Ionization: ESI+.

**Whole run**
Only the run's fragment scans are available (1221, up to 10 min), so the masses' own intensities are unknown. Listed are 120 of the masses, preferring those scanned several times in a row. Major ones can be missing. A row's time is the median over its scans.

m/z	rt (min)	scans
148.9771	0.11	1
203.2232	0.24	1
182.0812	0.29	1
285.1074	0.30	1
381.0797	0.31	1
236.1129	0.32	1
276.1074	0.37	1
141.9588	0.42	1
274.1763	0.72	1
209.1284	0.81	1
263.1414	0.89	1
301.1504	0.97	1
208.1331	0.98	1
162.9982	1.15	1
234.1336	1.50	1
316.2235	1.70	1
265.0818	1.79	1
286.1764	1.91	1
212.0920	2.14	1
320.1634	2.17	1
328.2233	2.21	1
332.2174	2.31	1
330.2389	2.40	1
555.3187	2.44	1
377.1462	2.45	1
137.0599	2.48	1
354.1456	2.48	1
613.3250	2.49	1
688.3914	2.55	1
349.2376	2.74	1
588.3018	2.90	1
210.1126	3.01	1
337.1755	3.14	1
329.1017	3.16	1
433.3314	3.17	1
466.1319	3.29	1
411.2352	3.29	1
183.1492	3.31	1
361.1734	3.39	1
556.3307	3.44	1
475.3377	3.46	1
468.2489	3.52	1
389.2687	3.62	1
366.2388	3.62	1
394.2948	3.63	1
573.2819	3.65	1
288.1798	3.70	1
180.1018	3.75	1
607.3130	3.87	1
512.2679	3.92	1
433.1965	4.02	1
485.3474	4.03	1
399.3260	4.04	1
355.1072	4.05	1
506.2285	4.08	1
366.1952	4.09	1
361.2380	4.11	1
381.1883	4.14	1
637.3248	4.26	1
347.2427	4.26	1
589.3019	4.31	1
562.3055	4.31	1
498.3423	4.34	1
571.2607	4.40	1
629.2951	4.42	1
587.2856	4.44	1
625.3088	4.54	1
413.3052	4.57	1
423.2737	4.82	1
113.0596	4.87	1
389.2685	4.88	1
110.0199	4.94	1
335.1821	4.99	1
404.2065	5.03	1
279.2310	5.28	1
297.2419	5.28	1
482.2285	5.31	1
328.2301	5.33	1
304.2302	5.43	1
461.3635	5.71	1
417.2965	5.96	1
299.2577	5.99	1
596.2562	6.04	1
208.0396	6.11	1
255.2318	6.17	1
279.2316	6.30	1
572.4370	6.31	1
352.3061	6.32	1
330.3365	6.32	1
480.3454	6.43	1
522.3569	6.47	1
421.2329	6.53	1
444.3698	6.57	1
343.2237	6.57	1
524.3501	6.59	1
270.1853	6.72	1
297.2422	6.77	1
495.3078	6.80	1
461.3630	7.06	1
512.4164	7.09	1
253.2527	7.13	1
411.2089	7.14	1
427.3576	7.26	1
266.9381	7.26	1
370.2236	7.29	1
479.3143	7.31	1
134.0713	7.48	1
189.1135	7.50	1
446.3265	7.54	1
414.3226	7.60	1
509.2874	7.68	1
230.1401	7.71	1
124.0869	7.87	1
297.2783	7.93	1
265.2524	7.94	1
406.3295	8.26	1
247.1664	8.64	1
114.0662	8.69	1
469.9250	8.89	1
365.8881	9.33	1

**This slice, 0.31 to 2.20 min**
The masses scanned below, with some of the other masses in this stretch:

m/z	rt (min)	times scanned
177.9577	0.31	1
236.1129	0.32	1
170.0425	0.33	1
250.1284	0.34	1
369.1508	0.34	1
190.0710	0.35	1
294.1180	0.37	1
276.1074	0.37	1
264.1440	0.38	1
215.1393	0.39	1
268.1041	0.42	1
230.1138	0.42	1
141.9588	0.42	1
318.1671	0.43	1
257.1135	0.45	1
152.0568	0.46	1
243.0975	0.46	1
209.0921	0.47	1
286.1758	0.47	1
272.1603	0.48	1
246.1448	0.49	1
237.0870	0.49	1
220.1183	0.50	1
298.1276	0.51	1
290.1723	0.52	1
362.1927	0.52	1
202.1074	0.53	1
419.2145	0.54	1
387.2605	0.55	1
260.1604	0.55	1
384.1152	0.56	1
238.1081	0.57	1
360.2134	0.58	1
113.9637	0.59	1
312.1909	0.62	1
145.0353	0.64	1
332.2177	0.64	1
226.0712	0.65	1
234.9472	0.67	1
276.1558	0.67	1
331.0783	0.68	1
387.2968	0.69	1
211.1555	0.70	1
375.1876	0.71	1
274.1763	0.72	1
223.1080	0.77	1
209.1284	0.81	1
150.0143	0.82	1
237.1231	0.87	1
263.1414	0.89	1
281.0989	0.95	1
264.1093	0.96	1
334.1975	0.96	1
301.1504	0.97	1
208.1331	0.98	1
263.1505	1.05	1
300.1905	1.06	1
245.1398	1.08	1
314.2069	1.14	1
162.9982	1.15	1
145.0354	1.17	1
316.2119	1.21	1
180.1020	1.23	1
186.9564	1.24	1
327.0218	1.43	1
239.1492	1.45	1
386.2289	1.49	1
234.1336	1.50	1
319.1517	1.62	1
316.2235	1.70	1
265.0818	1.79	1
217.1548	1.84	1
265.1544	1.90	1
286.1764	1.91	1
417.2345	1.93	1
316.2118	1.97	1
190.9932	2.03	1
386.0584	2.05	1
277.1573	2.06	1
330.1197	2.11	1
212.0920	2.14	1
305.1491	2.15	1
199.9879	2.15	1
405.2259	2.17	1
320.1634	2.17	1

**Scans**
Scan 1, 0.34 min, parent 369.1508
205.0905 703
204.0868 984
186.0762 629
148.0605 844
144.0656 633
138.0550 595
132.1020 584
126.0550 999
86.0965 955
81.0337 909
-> Fragments with one fitting formula: 144.0656 C6H10NO3+, 138.0550 C7H8NO2+, 132.1020 C6H14NO2+, 126.0550 C6H8NO2+, 86.0965 C5H12N+, 81.0337 C5H5O+. Formula: undetermined. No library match.

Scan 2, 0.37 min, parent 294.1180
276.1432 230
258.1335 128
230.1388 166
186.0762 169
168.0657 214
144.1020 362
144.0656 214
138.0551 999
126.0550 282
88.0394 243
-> [M+H]+ of C11H19NO8; best candidate, uncertain: N-Acetylmuramic Acid, CC(=O)NC1C(O)OC(CO)C(O)C1OC(C)C(=O)O. Class: Organooxygen compounds.
Possible structures for C11H19NO8 [M+H]+ (probability): N-Acetylmuramic Acid, CC(=O)NC1C(O)OC(CO)C(O)C1OC(C)C(=O)O 0.68; something else 0.32
Assigned peaks: 186.0762 C8H12NO4+ loss of C3H8O4; 168.0657 C8H10NO3+; 144.1020 C7H14NO2+ loss of C4H6O6; 144.0656 C6H10NO3+ loss of C5H10O5; 138.0551 C7H8NO2+; 126.0550 C6H8NO2+ loss of C5H12O6; 88.0394 C3H6NO2+

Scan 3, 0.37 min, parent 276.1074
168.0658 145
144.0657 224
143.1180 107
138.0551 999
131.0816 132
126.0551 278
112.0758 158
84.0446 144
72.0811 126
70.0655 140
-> Elutes with scan 2, and the two masses fit one molecule, C11H19NO8, as [M+H]+ there and [M+H-H2O]+ here. The ion is then C11H18NO7+.
Possible structures (probability): N-Acetylmuramic Acid, CC(=O)NC1C(O)OC(CO)C(O)C1OC(C)C(=O)O as [M+H-H2O]+ 0.33; CC(O)=NC1C2OCC(O2)C(O)C1OC(C)C(=O)O as [M+H]+ 0.26; C=CC(=O)N(C(C)=O)C1C(O)OC(CO)C(O)C1O as [M+H]+ 0.21; something else 0.20
Assigned peaks: 168.0658 C8H10NO3+ loss of C3H8O4; 144.0657 C6H10NO3+ loss of C5H8O4; 138.0551 C7H8NO2+ loss of C4H10O5; 126.0551 C6H8NO2+ loss of C5H10O5; 112.0758 C6H10NO+ loss of C5H8O6; 84.0446 C4H6NO+ loss of C7H12O6; 72.0811 C4H10N+; 70.0655 C4H8N+

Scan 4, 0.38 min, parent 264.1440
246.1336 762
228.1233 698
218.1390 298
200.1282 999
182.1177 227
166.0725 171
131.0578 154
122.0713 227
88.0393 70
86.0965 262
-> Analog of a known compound (CC(C)CC(NC(C=O)C(O)C(O)C(O)CO)C(=O)O); mass difference -30.0106, -CH2O. Likely C11H21NO6, observed as [M+H]+. The scaffold is a hypothesis.
Assigned peaks: 246.1336 C11H20NO5+ loss of H2O; 228.1233 C11H18NO4+ loss of 2 H2O; 218.1390 C10H20NO4+ loss of CH2O2; 200.1282 C10H18NO3+ loss of CH2O2 + H2O; 182.1177 C10H16NO2+; 88.0393 C3H6NO2+ loss of C8H16O4; 86.0965 C5H12N+ loss of C6H10O6

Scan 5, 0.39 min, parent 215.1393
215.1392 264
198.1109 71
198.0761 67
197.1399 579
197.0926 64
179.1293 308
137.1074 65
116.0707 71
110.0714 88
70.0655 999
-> Likely formula C10H18N2O3 ([M+H]+, ion C10H19N2O3+). Class: Carboxylic acids and derivatives.
Possible structures for C10H18N2O3 [M+H]+ (probability): H-Pro-Val-OH, CC(C)C(NC(=O)C1CCCN1)C(=O)O 0.24; something else 0.76
Assigned peaks: 215.1392 C10H19N2O3+ precursor; 137.1074 C8H13N2+ loss of C2H6O3; 116.0707 C5H10NO2+ loss of C5H9NO; 70.0655 C4H8N+ loss of C6H11NO3

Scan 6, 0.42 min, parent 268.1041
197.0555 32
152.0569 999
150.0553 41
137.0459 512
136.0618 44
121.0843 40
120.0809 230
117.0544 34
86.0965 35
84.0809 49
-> Likely formula C10H13N5O4 ([M+H]+, ion C10H14N5O4+). Class: Purine nucleosides.
Possible structures for C10H13N5O4 [M+H]+ (probability): 2'-Deoxyguanosine, N=c1nc(O)c2ncn(C3CC(O)C(CO)O3)c2[nH]1 0.34; something else 0.66
Assigned peaks: 152.0569 C5H6N5O+ loss of C5H8O3; 150.0553 C8H8NO2+ loss of C2H6N4O2; 137.0459 C5H5N4O+ loss of C5H9NO3; 136.0618 C5H6N5+ loss of C5H8O4; 120.0809 C8H10N+ loss of C2H4N4O4; 84.0809 C5H10N+ loss of C5H4N4O4

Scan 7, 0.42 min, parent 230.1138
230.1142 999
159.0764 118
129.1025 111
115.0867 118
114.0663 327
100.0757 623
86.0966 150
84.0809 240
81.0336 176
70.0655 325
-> Likely formula C9H15N3O4 ([M+H]+, ion C9H16N3O4+).
Assigned peaks: 230.1142 C9H16N3O4+ precursor; 159.0764 C6H11N2O3+ loss of C3H5NO; 129.1025 C6H13N2O+ loss of C3H3NO3; 115.0867 C5H11N2O+ loss of C4H5NO3; 114.0663 C4H8N3O+ loss of C5H8O3; 100.0757 C5H10NO+ loss of C4H6N2O3; 86.0966 C5H12N+ loss of C4H4N2O4; 84.0809 C5H10N+ loss of C4H6N2O4; 81.0336 C5H5O+ loss of C4H11N3O3; 70.0655 C4H8N+ loss of C5H8N2O4

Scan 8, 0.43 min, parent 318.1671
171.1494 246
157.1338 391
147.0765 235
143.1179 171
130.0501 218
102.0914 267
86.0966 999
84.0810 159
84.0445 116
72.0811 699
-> Likely formula C13H23N3O6 ([M+H]+, ion C13H24N3O6+).
Assigned peaks: 171.1494 C9H19N2O+ loss of C4H5NO5; 157.1338 C8H17N2O+ loss of C5H7NO5; 147.0765 C5H11N2O3+ loss of C8H13NO3; 143.1179 C7H15N2O+ loss of C6H9NO5; 130.0501 C5H8NO3+ loss of C8H16N2O3; 102.0914 C5H12NO+; 86.0966 C5H12N+; 84.0810 C5H10N+; 84.0445 C4H6NO+; 72.0811 C4H10N+

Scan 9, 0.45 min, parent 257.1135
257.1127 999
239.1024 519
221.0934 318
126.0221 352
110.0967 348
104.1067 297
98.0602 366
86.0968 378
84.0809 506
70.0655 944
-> Best ion formula, uncertain: C11H17N2O5+.
Assigned peaks: 257.1127 C11H17N2O5+ precursor; 239.1024 C11H15N2O4+ loss of H2O; 110.0967 C7H12N+ loss of C4H5NO5; 104.1067 C5H14NO+ loss of C6H3NO4; 98.0602 C5H8NO+ loss of C6H9NO4; 86.0968 C5H12N+ loss of C6H5NO5; 84.0809 C5H10N+ loss of C6H7NO5; 70.0655 C4H8N+ loss of C7H9NO5

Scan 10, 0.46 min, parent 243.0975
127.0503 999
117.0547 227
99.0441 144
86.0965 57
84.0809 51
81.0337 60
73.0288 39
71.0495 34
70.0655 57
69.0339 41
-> [M+H]+ of Thymidine (C10H14N2O5); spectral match. c1(C)cn(C2CC(O)C(CO)O2)c(=O)[nH]c1=O. (Nucleosides, nucleotides, and analogues > Pyrimidine nucleosides).
Assigned peaks: 127.0503 C5H7N2O2+ loss of C5H8O3; 117.0547 C5H9O3+ loss of C5H6N2O2; 99.0441 C5H7O2+ loss of C5H8N2O3; 81.0337 C5H5O+ loss of C5H10N2O4; 73.0288 C3H5O2+ loss of C7H10N2O3; 71.0495 C4H7O+ loss of C6H8N2O4; 69.0339 C4H5O+ loss of C6H10N2O4

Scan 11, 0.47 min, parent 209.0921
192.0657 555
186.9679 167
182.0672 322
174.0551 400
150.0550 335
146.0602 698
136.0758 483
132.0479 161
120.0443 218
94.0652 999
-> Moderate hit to Kynurenine, Nc1ccccc1C(=O)CC(N)C(=O)O; C10H12N2O3 as [M+H]+. The formula is firmer than the structure.
Assigned peaks: 192.0657 C10H10NO3+ loss of NH3; 174.0551 C10H8NO2+ loss of H2O + NH3; 150.0550 C8H8NO2+ loss of C2H5NO; 146.0602 C9H8NO+ loss of CH5NO2; 136.0758 C8H10NO+ loss of C2H3NO2; 120.0443 C7H6NO+ loss of C3H7NO2; 94.0652 C6H8N+ loss of C4H5NO3

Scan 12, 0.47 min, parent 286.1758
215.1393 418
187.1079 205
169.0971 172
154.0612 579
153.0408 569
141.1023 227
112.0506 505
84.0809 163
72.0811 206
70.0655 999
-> Likely formula C13H23N3O4 ([M+H]+, ion C13H24N3O4+).
Assigned peaks: 215.1393 C10H19N2O3+ loss of C3H5NO; 187.1079 C8H15N2O3+ loss of C5H9NO; 169.0971 C8H13N2O2+ loss of C5H11NO2; 154.0612 C6H8N3O2+ loss of C7H16O2; 141.1023 C7H13N2O+ loss of C6H11NO3; 112.0506 C4H6N3O+ loss of C9H18O3; 84.0809 C5H10N+; 72.0811 C4H10N+; 70.0655 C4H8N+

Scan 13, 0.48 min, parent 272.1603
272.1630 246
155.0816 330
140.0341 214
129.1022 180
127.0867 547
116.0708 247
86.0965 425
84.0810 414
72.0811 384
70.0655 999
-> Likely formula C12H21N3O4 ([M+H]+, ion C12H22N3O4+).
Assigned peaks: 272.1630 C12H22N3O4+ precursor; 155.0816 C7H11N2O2+ loss of C5H11NO2; 140.0341 C6H6NO3+ loss of C6H16N2O; 129.1022 C6H13N2O+ loss of C6H9NO3; 127.0867 C6H11N2O+ loss of C6H11NO3; 116.0708 C5H10NO2+ loss of C7H12N2O2; 86.0965 C5H12N+ loss of C7H10N2O4; 84.0810 C5H10N+ loss of C7H12N2O4; 72.0811 C4H10N+; 70.0655 C4H8N+

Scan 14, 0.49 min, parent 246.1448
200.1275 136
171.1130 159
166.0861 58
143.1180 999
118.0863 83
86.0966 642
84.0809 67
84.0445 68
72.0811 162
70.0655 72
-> Likely formula C10H19N3O4 ([M+H]+, ion C10H20N3O4+).
Assigned peaks: 171.1130 C8H15N2O2+ loss of C2H5NO2; 166.0861 C9H12NO2+; 143.1180 C7H15N2O+ loss of C3H5NO3; 118.0863 C5H12NO2+ loss of C5H8N2O2; 86.0966 C5H12N+ loss of C5H8N2O4; 84.0809 C5H10N+ loss of C5H10N2O4; 84.0445 C4H6NO+ loss of C6H14N2O3; 72.0811 C4H10N+ loss of C6H10N2O4; 70.0655 C4H8N+ loss of C6H12N2O4

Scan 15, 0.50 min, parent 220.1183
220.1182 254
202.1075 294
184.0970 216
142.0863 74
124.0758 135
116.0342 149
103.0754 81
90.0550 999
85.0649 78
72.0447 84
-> [M+H]+ of pantothenic acid (C9H17NO5); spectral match. CC(C)(CO)C(O)C(=O)NCCC(=O)O. Belongs to Organic oxygen compounds > Organooxygen compounds.
Assigned peaks: 220.1182 C9H18NO5+ precursor; 202.1075 C9H16NO4+ loss of H2O; 184.0970 C9H14NO3+ loss of 2 H2O; 142.0863 C7H12NO2+ loss of C2H6O3; 124.0758 C7H10NO+; 116.0342 C4H6NO3+ loss of C5H12O2; 103.0754 C5H11O2+ loss of C4H7NO3; 90.0550 C3H8NO2+ loss of C6H10O3; 85.0649 C5H9O+ loss of C4H9NO4; 72.0447 C3H6NO+ loss of C6H12O4

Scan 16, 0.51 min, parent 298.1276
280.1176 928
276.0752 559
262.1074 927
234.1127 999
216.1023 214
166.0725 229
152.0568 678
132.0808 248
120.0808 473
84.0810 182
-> Likely formula C14H19NO6 ([M+H]+, ion C14H20NO6+). Class: Carboxylic acids and derivatives.
Possible structures for C14H19NO6 [M+H]+ (probability): O=C(O)C(Cc1ccccc1)NCC1(O)OCC(O)C1O 0.24; O=C(O)C(Cc1ccccc1)NCC(=O)C(O)C(O)CO 0.19; something else 0.57
Assigned peaks: 280.1176 C14H18NO5+ loss of H2O; 262.1074 C14H16NO4+ loss of 2 H2O; 234.1127 C13H16NO3+ loss of CH2O2 + H2O; 216.1023 C13H14NO2+; 132.0808 C9H10N+ loss of C5H10O6; 120.0808 C8H10N+ loss of C6H10O6; 84.0810 C5H10N+

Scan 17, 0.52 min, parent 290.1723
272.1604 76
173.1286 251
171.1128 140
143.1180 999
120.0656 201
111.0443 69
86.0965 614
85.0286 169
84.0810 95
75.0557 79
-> Likely formula C12H23N3O5 ([M+H]+, ion C12H24N3O5+). Class: Carboxylic acids and derivatives.
Possible structures for C12H23N3O5 [M+H]+ (probability): Leu-Ser-Ala, CC(C)CC(N)C(=O)NC(CO)C(=O)NC(C)C(=O)O 0.08; Ser-Leu-Ala, CC(C)CC(NC(=O)C(N)CO)C(=O)NC(C)C(=O)O 0.07; Gly-Leu-Thr, CC(C)CC(NC(=O)CN)C(=O)NC(C(=O)O)C(C)O 0.06; something else 0.79
Assigned peaks: 272.1604 C12H22N3O4+ loss of H2O; 173.1286 C8H17N2O2+ loss of C4H7NO3; 171.1128 C8H15N2O2+ loss of C4H9NO3; 143.1180 C7H15N2O+ loss of C5H9NO4; 120.0656 C4H10NO3+ loss of C8H14N2O2; 111.0443 C6H7O2+ loss of C6H17N3O3; 86.0965 C5H12N+; 85.0286 C4H5O2+; 84.0810 C5H10N+; 75.0557 C2H7N2O+

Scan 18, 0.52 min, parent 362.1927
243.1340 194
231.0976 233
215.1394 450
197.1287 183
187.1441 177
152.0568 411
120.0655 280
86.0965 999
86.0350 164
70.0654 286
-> Likely formula C15H27N3O7 ([M+H]+, ion C15H28N3O7+). Class: Polypeptides.
Possible structures for C15H27N3O7 [M+H]+ (probability): Leu-Thr-Glu, CC(C)CC(N)C(=O)NC(C(=O)NC(CCC(=O)O)C(=O)O)C(C)O 0.12; Ile-Thr-Glu, CCC(C)C(N)C(=O)NC(C(=O)NC(CCC(=O)O)C(=O)O)C(C)O 0.09; something else 0.79
Assigned peaks: 243.1340 C11H19N2O4+ loss of C4H9NO3; 231.0976 C9H15N2O5+ loss of C6H13NO2; 215.1394 C10H19N2O3+ loss of C5H9NO4; 197.1287 C10H17N2O2+ loss of C5H11NO5; 187.1441 C9H19N2O2+ loss of C6H9NO5; 120.0655 C4H10NO3+; 86.0965 C5H12N+; 70.0654 C4H8N+

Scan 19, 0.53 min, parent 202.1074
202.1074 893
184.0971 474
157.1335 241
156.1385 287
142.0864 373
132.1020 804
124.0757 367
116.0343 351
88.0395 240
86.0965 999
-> Comes out with scan 15, and the two masses fit one molecule, C9H17NO5, as [M+H]+ there and [M+H-H2O]+ here. That would make the ion C9H16NO4+.
Assigned peaks: 202.1074 C9H16NO4+ precursor; 184.0971 C9H14NO3+ loss of H2O; 142.0864 C7H12NO2+ loss of C2H4O2; 132.1020 C6H14NO2+ loss of C3H2O2; 124.0757 C7H10NO+ loss of C2H6O3; 116.0343 C4H6NO3+ loss of C5H10O; 88.0395 C3H6NO2+ loss of C6H10O2; 86.0965 C5H12N+ loss of C4H4O4

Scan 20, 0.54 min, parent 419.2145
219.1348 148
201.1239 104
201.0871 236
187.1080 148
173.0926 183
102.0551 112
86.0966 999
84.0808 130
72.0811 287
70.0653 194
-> Likely formula C17H30N4O8 ([M+H]+, ion C17H31N4O8+). Class: Polypeptides.
Assigned peaks: 219.1348 C9H19N2O4+; 201.1239 C9H17N2O3+; 201.0871 C8H13N2O4+; 187.1080 C8H15N2O3+; 173.0926 C7H13N2O3+; 102.0551 C4H8NO2+; 86.0966 C5H12N+; 84.0808 C5H10N+; 72.0811 C4H10N+; 70.0653 C4H8N+

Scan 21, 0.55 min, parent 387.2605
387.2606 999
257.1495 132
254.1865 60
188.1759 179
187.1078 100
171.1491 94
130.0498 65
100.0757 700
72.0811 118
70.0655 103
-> Likely formula C18H34N4O5 ([M+H]+, ion C18H35N4O5+).
Assigned peaks: 387.2606 C18H35N4O5+ precursor; 257.1495 C12H21N2O4+ loss of C6H14N2O; 254.1865 C13H24N3O2+ loss of C5H11NO3; 188.1759 C9H22N3O+ loss of C9H13NO4; 187.1078 C8H15N2O3+; 171.1491 C9H19N2O+; 130.0498 C5H8NO3+; 100.0757 C5H10NO+; 72.0811 C4H10N+; 70.0655 C4H8N+

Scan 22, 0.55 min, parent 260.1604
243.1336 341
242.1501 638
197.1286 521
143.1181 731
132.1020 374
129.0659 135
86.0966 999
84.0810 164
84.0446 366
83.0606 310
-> Likely formula C11H21N3O4 ([M+H]+, ion C11H22N3O4+). Class: Carboxylic acids and derivatives.
Possible structures for C11H21N3O4 [M+H]+ (probability): Gln-Ile, CCC(C)C(NC(=O)C(N)CCC(N)=O)C(=O)O 0.13; Gln-Leu, CC(C)CC(NC(=O)C(N)CCC(N)=O)C(=O)O 0.04; something else 0.83
Assigned peaks: 243.1336 C11H19N2O4+ loss of NH3; 242.1501 C11H20N3O3+ loss of H2O; 197.1286 C10H17N2O2+ loss of CH5NO2; 143.1181 C7H15N2O+ loss of C4H7NO3; 132.1020 C6H14NO2+ loss of C5H8N2O2; 129.0659 C5H9N2O2+ loss of C6H13NO2; 86.0966 C5H12N+ loss of C6H10N2O4; 84.0810 C5H10N+ loss of C6H12N2O4; 84.0446 C4H6NO+ loss of C7H16N2O3; 83.0606 C4H7N2+ loss of C7H15NO4

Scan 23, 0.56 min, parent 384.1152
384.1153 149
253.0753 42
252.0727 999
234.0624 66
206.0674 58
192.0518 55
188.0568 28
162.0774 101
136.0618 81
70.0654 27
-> Neutral formula C14H17N5O8 ([M+H]+); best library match S-N6-succinyladenosine, SMILES C(C(=O)O)C(Nc1ncnc2c1ncn2C1OC(CO)C(O)C1O)C(=O)O.
Assigned peaks: 384.1153 C14H18N5O8+ precursor; 252.0727 C9H10N5O4+ loss of C5H8O4; 234.0624 C9H8N5O3+ loss of C5H10O5; 206.0674 C8H8N5O2+ loss of C6H10O6; 192.0518 C7H6N5O2+ loss of C7H12O6; 188.0568 C8H6N5O+ loss of C6H12O7; 162.0774 C7H8N5+; 136.0618 C5H6N5+ protonated adenine

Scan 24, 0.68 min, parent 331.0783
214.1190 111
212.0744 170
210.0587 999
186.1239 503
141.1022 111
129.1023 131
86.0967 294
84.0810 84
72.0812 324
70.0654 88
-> Likely formula C13H18N2O4S2 ([M+H]+, ion C13H19N2O4S2+).
Possible structures for C13H18N2O4S2 [M+H]+ (probability): Almecillin, C=CCSCC(=O)NC1C(=O)N2C1SC(C)(C)C2C(=O)O 0.10; something else 0.90
Assigned peaks: 212.0744 C10H14NO2S+ loss of C3H5NO2S; 210.0587 C10H12NO2S+ loss of C3H7NO2S; 141.1022 C7H13N2O+ loss of C6H6O3S2; 129.1023 C6H13N2O+; 86.0967 C5H12N+; 84.0810 C5H10N+; 72.0812 C4H10N+; 70.0654 C4H8N+

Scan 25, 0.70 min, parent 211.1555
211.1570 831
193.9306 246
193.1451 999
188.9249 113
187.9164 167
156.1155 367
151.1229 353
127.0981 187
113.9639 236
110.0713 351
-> Ion formula C10H19N4O+; adduct and structure open. Another ion of the same compound would help confirm this.
Assigned peaks: 211.1570 C10H19N4O+ precursor; 193.1451 C10H17N4+ loss of H2O; 151.1229 C9H15N2+ loss of CH4N2O; 127.0981 C5H11N4+ loss of C5H8O; 110.0713 C5H8N3+ loss of C5H11NO

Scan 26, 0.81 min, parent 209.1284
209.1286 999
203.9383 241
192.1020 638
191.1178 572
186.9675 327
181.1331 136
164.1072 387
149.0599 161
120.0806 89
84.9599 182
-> Ion formula C11H17N2O2+; adduct and structure open.
Assigned peaks: 209.1286 C11H17N2O2+ precursor; 192.1020 C11H14NO2+ loss of NH3; 191.1178 C11H15N2O+ loss of H2O; 181.1331 C10H17N2O+ loss of CO; 164.1072 C10H14NO+ loss of CH3NO; 149.0599 C9H9O2+ loss of C2H8N2; 120.0806 C8H10N+ loss of C3H7NO2

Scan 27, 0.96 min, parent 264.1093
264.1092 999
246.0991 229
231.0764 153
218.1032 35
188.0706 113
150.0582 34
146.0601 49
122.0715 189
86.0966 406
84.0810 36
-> Formula only (level 4): C11H13N5O3, [M+H]+.
Assigned peaks: 264.1092 C11H14N5O3+ precursor; 246.0991 C11H12N5O2+ loss of H2O; 231.0764 C10H9N5O2+•; 218.1032 C10H12N5O+ loss of CH2O2; 146.0601 C9H8NO+ loss of C2H6N4O2; 122.0715 C6H8N3+ loss of C5H6N2O3; 84.0810 C5H10N+ loss of C6H4N4O3

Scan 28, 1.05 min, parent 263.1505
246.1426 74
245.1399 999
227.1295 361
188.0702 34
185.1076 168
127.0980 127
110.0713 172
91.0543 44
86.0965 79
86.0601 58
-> Formula only (level 4): C13H18N4O2, [M+H]+.
Assigned peaks: 245.1399 C13H17N4O+ loss of H2O; 227.1295 C13H15N4+ loss of 2 H2O; 185.1076 C12H13N2+ loss of CH6N2O2; 127.0980 C5H11N4+ loss of C8H8O2; 110.0713 C5H8N3+ loss of C8H11NO2; 91.0543 C7H7+ loss of C6H12N4O2; 86.0965 C5H12N+ loss of C8H7N3O2; 86.0601 C4H8NO+ loss of C9H11N3O

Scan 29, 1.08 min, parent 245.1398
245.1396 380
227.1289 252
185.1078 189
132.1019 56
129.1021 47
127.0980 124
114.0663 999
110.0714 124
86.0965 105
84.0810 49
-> Comes out with scan 28, and together they fit one molecule, C13H18N4O2, as [M+H]+ there and [M+H-H2O]+ here. That would make the ion C13H17N4O+.
Assigned peaks: 245.1396 C13H17N4O+ precursor; 227.1289 C13H15N4+ loss of H2O; 185.1078 C12H13N2+ loss of CH4N2O; 129.1021 C6H13N2O+ loss of C7H4N2; 127.0980 C5H11N4+ loss of C8H6O; 114.0663 C4H8N3O+ loss of C9H9N; 110.0714 C5H8N3+ loss of C8H9NO; 86.0965 C5H12N+ loss of C8H5N3O; 84.0810 C5H10N+ loss of C8H7N3O

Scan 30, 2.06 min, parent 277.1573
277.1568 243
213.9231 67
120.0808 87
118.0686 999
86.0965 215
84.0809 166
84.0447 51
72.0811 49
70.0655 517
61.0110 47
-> Likely formula C12H24N2O3S ([M+H]+, ion C12H25N2O3S+). Class: Carboxylic acids and derivatives.
Assigned peaks: 277.1568 C12H25N2O3S+ precursor; 120.0808 C8H10N+; 118.0686 C5H12NS+ loss of C7H13NO3; 86.0965 C5H12N+ loss of C7H13NO3S; 84.0809 C5H10N+ loss of C7H15NO3S; 84.0447 C4H6NO+ loss of C8H19NO2S; 72.0811 C4H10N+; 70.0655 C4H8N+; 61.0110 C2H5S+

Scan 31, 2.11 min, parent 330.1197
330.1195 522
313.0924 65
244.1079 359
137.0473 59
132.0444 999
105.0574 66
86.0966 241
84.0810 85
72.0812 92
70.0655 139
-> Ion C15H16N5O4+; neutral C15H15N5O4, RDBE 11; structure open.
Assigned peaks: 330.1195 C15H16N5O4+ precursor; 313.0924 C15H13N4O4+ loss of NH3; 244.1079 C13H14N3O2+ loss of C2H2N2O2; 132.0444 C8H6NO+ loss of C7H10N4O3; 84.0810 C5H10N+; 72.0812 C4H10N+; 70.0655 C4H8N+

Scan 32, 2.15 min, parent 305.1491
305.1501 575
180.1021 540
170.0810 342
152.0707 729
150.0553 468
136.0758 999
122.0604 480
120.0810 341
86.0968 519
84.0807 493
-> Best ion formula, uncertain: C16H21N2O4+. This scan alone may not settle the call.
Assigned peaks: 305.1501 C16H21N2O4+ precursor; 180.1021 C10H14NO2+ loss of C6H7NO2; 170.0810 C8H12NO3+ loss of C8H9NO; 152.0707 C8H10NO2+ loss of C8H11NO2; 150.0553 C8H8NO2+ loss of C8H13NO2; 136.0758 C8H10NO+ loss of C8H11NO3; 122.0604 C7H8NO+ loss of C9H13NO3; 120.0810 C8H10N+ loss of C8H11NO4; 86.0968 C5H12N+; 84.0807 C5H10N+

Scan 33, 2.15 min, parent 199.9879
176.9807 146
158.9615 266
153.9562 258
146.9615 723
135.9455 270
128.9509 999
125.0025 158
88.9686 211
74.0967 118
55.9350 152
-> Likely inorganic or metal-containing ion.

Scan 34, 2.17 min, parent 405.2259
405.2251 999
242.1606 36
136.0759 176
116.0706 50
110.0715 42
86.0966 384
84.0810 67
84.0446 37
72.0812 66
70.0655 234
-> Fragments with one fitting formula: 136.0759 C8H10NO+, 116.0706 C5H10NO2+, 110.0715 C5H8N3+, 86.0966 C5H12N+, 84.0810 C5H10N+, 84.0446 C4H6NO+, 72.0812 C4H10N+, 70.0655 C4H8N+. Formula: undetermined. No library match.

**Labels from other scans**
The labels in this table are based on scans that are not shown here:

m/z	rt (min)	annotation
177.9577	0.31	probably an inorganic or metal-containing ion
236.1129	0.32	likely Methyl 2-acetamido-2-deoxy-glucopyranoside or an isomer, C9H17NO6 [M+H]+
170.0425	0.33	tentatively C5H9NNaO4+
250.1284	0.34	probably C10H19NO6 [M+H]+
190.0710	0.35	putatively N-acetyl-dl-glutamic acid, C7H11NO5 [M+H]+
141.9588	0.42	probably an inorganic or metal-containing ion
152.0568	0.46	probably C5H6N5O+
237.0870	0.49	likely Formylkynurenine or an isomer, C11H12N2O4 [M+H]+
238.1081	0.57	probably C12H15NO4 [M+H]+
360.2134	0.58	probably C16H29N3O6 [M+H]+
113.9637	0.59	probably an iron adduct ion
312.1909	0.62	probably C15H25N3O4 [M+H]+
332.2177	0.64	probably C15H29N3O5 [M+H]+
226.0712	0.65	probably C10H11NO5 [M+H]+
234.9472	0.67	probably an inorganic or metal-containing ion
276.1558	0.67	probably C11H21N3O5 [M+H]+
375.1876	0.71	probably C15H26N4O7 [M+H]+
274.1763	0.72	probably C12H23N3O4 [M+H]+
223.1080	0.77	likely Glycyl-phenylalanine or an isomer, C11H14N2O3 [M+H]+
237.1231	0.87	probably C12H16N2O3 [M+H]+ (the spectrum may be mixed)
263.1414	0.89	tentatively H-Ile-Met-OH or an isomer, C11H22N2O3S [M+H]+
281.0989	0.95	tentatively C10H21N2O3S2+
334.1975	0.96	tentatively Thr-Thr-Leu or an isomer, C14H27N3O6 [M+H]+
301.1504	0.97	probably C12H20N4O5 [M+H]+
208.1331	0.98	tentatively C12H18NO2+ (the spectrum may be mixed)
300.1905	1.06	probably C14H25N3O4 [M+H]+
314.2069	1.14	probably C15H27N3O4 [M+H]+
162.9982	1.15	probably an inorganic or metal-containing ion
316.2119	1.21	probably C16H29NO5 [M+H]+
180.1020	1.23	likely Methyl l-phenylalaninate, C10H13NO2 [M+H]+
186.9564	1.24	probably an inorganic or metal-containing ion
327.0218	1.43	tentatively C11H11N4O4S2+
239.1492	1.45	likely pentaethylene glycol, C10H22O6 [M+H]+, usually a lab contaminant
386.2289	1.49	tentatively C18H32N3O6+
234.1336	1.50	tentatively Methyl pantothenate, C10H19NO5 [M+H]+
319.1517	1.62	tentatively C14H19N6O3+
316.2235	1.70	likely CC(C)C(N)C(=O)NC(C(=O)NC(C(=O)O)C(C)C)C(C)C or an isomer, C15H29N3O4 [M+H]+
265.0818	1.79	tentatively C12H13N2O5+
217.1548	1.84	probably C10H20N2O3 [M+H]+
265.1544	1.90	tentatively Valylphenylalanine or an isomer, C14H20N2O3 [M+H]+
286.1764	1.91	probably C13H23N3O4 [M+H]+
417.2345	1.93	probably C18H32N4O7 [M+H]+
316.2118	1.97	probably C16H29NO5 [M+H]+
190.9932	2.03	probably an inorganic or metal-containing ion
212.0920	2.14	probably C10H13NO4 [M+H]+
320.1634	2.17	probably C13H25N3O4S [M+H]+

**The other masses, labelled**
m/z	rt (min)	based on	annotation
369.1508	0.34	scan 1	unknown
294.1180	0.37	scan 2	tentatively N-Acetylmuramic Acid, C11H19NO8 [M+H]+
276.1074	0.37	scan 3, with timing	probably [M+H-H2O]+ of the molecule that gives 294.1180 (tentatively N-Acetylmuramic Acid)
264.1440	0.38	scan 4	probably C11H21NO6 [M+H]+
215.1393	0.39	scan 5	probably C10H18N2O3 [M+H]+
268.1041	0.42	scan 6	probably C10H13N5O4 [M+H]+
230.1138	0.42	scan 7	probably C9H15N3O4 [M+H]+
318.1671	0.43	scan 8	probably C13H23N3O6 [M+H]+
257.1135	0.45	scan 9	tentatively C11H17N2O5+
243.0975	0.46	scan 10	putatively Thymidine, C10H14N2O5 [M+H]+
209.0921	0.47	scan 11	tentatively Kynurenine or an isomer, C10H12N2O3 [M+H]+
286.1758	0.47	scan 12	probably C13H23N3O4 [M+H]+
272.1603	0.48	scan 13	probably C12H21N3O4 [M+H]+
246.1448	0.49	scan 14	probably C10H19N3O4 [M+H]+
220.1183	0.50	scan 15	putatively pantothenic acid, C9H17NO5 [M+H]+
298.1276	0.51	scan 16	probably C14H19NO6 [M+H]+
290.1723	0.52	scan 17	probably C12H23N3O5 [M+H]+
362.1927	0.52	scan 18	probably C15H27N3O7 [M+H]+
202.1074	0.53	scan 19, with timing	probably [M+H-H2O]+ of the molecule that gives 220.1183 (putatively pantothenic acid)
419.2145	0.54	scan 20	probably C17H30N4O8 [M+H]+
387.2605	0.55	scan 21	probably C18H34N4O5 [M+H]+
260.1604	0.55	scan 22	probably C11H21N3O4 [M+H]+
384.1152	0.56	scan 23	putatively S-N6-succinyladenosine, C14H17N5O8 [M+H]+
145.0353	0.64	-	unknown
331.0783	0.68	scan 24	probably C13H18N2O4S2 [M+H]+
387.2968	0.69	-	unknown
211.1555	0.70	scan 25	probably C10H19N4O+
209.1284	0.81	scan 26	C11H17N2O2+
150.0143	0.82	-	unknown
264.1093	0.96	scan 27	probably C11H13N5O3 [M+H]+
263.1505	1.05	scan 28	probably C13H18N4O2 [M+H]+
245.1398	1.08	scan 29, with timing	probably [M+H-H2O]+ of the molecule that gives 263.1505 (C13H18N4O2)
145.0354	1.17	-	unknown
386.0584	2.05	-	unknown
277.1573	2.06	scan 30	probably C12H24N2O3S [M+H]+
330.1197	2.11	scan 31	C15H16N5O4+
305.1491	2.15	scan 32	tentatively C16H21N2O4+
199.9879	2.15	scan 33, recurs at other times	probably an inorganic or metal-containing ion (perhaps background, or a peak's tail)
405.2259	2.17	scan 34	unknown

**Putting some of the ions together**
- At 0.37 min, 2 masses probably come from one molecule, tentatively N-Acetylmuramic Acid (C11H19NO8): 294.1180 [M+H]+ and 276.1074 [M+H-H2O]+.
- At 0.50 min, 2 masses probably come from one molecule, putatively pantothenic acid (C9H17NO5): 220.1183 [M+H]+ and 202.1074 [M+H-H2O]+.
- At 1.05 min, 2 masses probably come from one molecule, C13H18N4O2: 263.1505 [M+H]+ and 245.1398 [M+H-H2O]+.